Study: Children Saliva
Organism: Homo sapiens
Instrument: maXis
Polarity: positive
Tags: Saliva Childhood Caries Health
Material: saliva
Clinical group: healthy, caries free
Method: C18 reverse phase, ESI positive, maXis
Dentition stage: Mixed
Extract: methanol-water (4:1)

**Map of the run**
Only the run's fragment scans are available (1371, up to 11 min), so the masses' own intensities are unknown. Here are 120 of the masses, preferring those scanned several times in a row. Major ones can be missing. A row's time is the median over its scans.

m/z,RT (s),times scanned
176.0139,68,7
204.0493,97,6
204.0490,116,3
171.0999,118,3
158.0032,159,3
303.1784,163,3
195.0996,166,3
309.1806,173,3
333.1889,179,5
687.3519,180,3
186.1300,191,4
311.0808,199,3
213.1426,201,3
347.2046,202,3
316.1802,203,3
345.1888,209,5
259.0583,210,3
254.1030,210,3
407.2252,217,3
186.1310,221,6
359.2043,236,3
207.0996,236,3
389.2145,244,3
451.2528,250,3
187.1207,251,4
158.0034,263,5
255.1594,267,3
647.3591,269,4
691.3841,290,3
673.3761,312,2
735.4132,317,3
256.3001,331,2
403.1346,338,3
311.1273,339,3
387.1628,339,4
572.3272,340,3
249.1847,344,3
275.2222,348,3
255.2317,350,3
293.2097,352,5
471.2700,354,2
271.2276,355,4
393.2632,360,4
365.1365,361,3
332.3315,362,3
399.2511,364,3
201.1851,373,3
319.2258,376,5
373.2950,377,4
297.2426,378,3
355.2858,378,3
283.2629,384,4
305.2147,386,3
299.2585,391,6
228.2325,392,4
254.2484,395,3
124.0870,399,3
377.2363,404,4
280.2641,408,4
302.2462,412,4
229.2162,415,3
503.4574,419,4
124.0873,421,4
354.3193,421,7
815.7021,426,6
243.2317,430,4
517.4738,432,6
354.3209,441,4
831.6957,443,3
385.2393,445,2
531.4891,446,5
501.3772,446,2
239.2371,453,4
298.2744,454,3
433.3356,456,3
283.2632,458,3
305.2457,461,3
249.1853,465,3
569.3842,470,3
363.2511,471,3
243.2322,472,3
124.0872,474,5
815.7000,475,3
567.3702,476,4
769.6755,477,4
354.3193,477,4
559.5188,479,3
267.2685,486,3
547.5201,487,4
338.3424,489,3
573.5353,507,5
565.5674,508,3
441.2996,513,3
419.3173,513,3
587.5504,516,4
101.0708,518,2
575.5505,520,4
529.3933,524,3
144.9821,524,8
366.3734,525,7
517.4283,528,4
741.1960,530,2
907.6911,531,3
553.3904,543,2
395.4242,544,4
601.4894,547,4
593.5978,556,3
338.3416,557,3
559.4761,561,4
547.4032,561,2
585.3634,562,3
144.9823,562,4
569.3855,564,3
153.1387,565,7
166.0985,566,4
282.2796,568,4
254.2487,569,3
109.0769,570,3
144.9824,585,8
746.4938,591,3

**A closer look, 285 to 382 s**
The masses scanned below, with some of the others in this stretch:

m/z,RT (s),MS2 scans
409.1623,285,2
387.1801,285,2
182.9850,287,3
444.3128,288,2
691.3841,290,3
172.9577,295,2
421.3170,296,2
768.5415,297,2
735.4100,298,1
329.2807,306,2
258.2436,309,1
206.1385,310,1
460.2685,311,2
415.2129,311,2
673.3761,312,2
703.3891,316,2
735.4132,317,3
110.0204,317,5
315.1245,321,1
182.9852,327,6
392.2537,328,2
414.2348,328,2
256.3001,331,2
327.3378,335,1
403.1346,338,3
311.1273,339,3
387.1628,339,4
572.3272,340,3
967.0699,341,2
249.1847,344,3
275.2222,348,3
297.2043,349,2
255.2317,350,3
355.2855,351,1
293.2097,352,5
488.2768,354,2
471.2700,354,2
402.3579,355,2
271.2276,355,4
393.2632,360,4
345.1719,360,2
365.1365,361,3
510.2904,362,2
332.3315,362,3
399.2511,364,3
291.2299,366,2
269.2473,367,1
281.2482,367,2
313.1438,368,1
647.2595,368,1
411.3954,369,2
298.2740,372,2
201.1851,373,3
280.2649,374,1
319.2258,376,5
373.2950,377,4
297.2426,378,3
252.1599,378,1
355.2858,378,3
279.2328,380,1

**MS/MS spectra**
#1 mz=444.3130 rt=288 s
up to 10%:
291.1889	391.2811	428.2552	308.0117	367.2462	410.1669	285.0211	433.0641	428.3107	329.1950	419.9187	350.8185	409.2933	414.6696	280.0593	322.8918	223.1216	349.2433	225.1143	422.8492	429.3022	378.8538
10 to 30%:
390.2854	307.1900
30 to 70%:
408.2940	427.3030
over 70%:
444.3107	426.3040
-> Composition C27H42NO4+; not identified further.

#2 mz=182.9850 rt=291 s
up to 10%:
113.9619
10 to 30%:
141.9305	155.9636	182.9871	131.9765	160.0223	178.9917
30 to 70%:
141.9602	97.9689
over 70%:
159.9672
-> Reads as inorganic or metal-containing ion.

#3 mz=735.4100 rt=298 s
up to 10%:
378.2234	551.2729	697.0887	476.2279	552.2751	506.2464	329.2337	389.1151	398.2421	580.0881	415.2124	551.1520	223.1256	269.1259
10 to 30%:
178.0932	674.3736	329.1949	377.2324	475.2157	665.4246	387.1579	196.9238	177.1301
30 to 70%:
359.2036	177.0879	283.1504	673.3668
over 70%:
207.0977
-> No formula scored well. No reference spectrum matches.

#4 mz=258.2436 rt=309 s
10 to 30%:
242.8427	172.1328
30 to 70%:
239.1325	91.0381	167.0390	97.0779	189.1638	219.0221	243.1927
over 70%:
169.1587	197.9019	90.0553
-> By mass alone: 90.0553 C3H8NO2+. No formula scored well. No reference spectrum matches.

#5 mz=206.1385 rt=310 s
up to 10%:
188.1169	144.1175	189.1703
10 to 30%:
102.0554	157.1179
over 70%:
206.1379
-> C9H20NO4+; most likely C9H19NO4 as [M+H]+. No structure assigned.

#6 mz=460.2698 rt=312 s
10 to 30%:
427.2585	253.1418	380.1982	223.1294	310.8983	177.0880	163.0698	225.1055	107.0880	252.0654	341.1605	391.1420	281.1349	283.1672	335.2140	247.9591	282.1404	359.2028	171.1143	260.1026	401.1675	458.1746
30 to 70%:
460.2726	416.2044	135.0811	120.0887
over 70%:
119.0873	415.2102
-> Best ion formula, uncertain: C27H34N5O2+. This scan alone may not settle the call.

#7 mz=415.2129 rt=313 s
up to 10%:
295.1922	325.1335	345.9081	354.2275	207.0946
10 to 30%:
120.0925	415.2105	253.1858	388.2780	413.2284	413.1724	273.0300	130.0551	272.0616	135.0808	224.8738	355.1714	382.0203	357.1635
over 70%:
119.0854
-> Best ion formula, uncertain: C24H31O6+.

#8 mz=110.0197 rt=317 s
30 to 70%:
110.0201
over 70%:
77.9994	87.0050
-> Reads as inorganic or metal-containing ion. This scan alone may not settle the call.

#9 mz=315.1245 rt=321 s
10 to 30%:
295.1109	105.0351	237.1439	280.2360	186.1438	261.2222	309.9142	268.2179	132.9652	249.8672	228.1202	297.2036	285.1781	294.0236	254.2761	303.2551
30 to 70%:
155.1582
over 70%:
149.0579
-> Best ion formula, uncertain: C18H19O5+. Much of the strong signal is not assigned to this ion.

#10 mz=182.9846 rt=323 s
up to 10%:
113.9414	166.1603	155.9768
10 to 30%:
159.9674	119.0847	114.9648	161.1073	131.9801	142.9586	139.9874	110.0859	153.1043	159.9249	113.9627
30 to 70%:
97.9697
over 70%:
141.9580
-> Reads as inorganic or metal-containing ion. This scan alone may not settle the call.

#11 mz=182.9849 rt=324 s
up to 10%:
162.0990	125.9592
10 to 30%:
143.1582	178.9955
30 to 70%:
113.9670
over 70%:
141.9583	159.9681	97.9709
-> Reads as inorganic or metal-containing ion.

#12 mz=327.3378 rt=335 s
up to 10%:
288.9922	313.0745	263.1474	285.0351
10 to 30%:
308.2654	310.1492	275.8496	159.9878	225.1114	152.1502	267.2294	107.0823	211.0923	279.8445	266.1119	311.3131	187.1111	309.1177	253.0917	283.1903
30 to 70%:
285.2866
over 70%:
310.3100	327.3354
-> Best ion formula, uncertain: C20H43N2O+.

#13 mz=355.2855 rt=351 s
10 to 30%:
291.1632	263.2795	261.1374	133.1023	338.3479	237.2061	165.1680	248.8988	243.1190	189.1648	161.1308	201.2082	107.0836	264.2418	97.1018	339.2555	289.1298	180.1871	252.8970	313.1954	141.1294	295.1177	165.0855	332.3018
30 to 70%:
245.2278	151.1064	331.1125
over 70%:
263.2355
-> Best ion formula, uncertain: C21H39O4+. Much of the strong signal is not assigned to this ion.

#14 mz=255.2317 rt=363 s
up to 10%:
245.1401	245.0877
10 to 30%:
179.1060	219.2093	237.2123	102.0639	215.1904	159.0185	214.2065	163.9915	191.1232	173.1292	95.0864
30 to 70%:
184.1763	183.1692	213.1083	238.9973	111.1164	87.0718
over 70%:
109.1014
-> Best ion formula, uncertain: C16H31O2+. Much of the strong signal is not assigned to this ion.

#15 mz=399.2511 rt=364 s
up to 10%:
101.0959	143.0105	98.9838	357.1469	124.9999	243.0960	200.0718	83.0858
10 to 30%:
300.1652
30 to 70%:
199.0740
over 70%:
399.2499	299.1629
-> [M+H]+ of Tri(butoxyethyl)phosphate (C18H39O7P); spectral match. CCCCOCCOP(=O)(OCCOCCCC)OCCOCCCC Could also be CCCCOC(C)OP(=O)(OC(C)OCCCC)OC(C)OCCCC. Compound class: Organic acids and derivatives / Organic phosphoric acids and derivatives.
Assigned peaks: m/z 83.0858 C6H11+ | m/z 98.9838 H4O4P+ | m/z 101.0959 C6H13O+ | m/z 124.9999 C2H6O4P+ | m/z 143.0105 C2H8O5P+ | m/z 299.1629 C12H28O6P+ | m/z 399.2499 C18H40O7P+ precursor

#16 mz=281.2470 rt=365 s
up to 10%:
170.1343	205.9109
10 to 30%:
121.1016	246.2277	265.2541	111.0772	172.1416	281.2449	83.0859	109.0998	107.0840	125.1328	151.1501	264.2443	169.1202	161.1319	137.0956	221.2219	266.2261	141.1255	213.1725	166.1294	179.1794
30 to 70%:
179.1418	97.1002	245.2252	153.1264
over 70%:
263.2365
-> Composition C18H33O2+; not identified further.
Assigned peaks: m/z 83.0859 C6H11+ | m/z 97.1002 C7H13+ | m/z 121.1016 C9H13+ | m/z 125.1328 C9H17+ | m/z 137.0956 C9H13O+ | m/z 153.1264 C10H17O+ | m/z 179.1418 C12H19O+ | m/z 179.1794 C13H23+ | m/z 245.2252 C18H29+ loss of 2 H2O | m/z 263.2365 C18H31O+ loss of H2O | m/z 281.2449 C18H33O2+ precursor

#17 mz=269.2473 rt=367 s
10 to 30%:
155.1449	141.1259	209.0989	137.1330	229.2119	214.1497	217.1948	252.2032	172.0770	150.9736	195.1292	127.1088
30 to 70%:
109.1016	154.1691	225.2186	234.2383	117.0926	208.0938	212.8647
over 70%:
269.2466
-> Best ion formula, uncertain: C17H33O2+. Much of the strong signal is not assigned to this ion.

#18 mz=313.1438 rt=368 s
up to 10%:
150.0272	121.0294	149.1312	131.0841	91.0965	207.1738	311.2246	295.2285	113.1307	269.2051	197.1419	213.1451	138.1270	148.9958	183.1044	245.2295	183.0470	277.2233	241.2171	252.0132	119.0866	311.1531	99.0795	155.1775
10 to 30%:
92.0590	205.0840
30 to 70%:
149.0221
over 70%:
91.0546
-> [M+H]+ of C19H20O4; a weak lead is Benzyl butyl phthalate, CCCCOC(=O)c1ccccc1C(=O)OCc1ccccc1 or something close to it. Class: Benzene and substituted derivatives. This scan alone may not settle the call.
Assigned peaks: m/z 91.0546 C7H7+ | m/z 121.0294 C7H5O2+ | m/z 149.0221 C8H5O3+
Ranked candidates for C19H20O4 [M+H]+: Benzyl butyl phthalate, CCCCOC(=O)c1ccccc1C(=O)OCc1ccccc1: 0.39 | something else: 0.61

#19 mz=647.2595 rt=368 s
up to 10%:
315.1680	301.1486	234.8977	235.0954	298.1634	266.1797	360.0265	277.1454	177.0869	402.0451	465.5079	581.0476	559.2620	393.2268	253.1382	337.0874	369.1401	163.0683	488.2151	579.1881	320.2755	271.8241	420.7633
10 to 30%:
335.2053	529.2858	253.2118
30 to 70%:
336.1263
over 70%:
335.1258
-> Comes out with scan 18, and together they fit one molecule, C19H20O4, as [M+H]+ there and [2M+Na]+ here. The ion is then C38H40NaO8+.

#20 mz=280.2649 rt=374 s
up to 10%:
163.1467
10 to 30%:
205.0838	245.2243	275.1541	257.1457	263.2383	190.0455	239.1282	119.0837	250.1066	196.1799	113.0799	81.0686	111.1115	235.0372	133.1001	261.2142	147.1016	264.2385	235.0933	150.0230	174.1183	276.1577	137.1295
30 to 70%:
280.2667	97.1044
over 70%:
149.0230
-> Best ion formula, uncertain: C18H34NO+. Much of the strong signal is not assigned to this ion.

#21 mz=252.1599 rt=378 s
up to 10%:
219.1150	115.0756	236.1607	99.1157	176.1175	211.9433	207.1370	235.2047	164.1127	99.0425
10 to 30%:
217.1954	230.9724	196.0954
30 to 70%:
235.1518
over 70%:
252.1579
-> Best ion formula, uncertain: C14H22NO3+.

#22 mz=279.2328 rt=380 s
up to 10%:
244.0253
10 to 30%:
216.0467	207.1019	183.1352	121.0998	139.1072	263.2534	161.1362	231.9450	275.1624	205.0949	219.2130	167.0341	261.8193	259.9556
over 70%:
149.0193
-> Best ion formula, uncertain: C18H31O2+. Another ion of the same compound would help confirm this. Much of the strong signal is not assigned to this ion.

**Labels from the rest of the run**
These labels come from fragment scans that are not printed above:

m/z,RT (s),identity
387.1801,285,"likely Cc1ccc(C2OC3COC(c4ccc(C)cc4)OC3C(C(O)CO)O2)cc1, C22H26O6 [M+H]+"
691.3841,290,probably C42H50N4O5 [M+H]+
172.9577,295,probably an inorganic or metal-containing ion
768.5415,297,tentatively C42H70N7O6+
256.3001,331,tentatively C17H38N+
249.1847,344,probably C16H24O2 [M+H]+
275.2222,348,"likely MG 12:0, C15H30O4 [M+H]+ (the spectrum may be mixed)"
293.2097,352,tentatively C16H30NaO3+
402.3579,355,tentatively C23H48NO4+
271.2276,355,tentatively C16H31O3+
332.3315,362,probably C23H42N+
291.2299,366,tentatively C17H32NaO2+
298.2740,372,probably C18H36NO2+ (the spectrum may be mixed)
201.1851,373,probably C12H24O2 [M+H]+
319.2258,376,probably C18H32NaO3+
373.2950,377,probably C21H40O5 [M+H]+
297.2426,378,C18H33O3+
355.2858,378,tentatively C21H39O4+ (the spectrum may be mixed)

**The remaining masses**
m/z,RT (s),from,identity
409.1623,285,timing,probably [M+Na]+ of the molecule that gives 387.1801 (C22H26O6)
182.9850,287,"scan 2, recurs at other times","probably an inorganic or metal-containing ion (perhaps background, or a peak's tail)"
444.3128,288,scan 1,probably C27H42NO4+
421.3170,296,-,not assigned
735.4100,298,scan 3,not assigned
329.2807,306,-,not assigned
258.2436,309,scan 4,not assigned
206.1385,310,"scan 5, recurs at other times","probably C9H19NO4 [M+H]+ (perhaps background, or a peak's tail)"
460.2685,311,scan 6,tentatively C27H34N5O2+
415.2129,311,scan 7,tentatively C24H31O6+
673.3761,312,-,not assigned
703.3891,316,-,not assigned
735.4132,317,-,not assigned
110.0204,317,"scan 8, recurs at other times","probably an inorganic or metal-containing ion (perhaps background, or a peak's tail)"
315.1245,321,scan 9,tentatively C18H19O5+ (the spectrum may be mixed)
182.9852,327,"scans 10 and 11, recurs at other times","probably an inorganic or metal-containing ion (perhaps background, or a peak's tail)"
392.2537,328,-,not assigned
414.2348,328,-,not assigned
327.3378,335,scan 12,tentatively C20H43N2O+
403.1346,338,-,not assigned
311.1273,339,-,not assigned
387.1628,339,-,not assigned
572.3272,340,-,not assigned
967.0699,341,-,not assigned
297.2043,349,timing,probably [M+Na]+ of the molecule that gives 275.2222 (likely MG 12:0)
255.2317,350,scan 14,tentatively C16H31O2+ (the spectrum may be mixed)
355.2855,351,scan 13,tentatively C21H39O4+ (the spectrum may be mixed)
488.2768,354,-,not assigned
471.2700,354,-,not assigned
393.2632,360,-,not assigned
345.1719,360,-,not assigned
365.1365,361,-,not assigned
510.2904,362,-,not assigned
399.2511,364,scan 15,"putatively Tri(butoxyethyl)phosphate or an isomer, C18H39O7P [M+H]+, usually a lab contaminant"
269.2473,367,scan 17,tentatively C17H33O2+ (the spectrum may be mixed)
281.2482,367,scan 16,C18H33O2+
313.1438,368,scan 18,"tentatively Benzyl butyl phthalate or an isomer, C19H20O4 [M+H]+, usually a lab contaminant"
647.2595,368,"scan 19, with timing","probably [2M+Na]+ of the molecule that gives 313.1438 (tentatively Benzyl butyl phthalate or an isomer), usually a lab contaminant"
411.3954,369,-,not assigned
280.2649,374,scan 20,tentatively C18H34NO+ (the spectrum may be mixed)
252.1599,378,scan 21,tentatively C14H22NO3+
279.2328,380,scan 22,tentatively C18H31O2+ (the spectrum may be mixed)

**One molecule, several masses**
- At 285 s, 2 masses probably come from one molecule, likely Cc1ccc(C2OC3COC(c4ccc(C)cc4)OC3C(C(O)CO)O2)cc1 (C22H26O6): 387.1801 [M+H]+ and 409.1623 [M+Na]+.
- At 348 s, 2 masses probably come from one molecule, likely MG 12:0 (C15H30O4): 275.2222 [M+H]+ and 297.2043 [M+Na]+.
- At 368 s, 2 masses probably come from one molecule, tentatively Benzyl butyl phthalate or an isomer (C19H20O4), usually a lab contaminant: 313.1438 [M+H]+ and 647.2595 [2M+Na]+.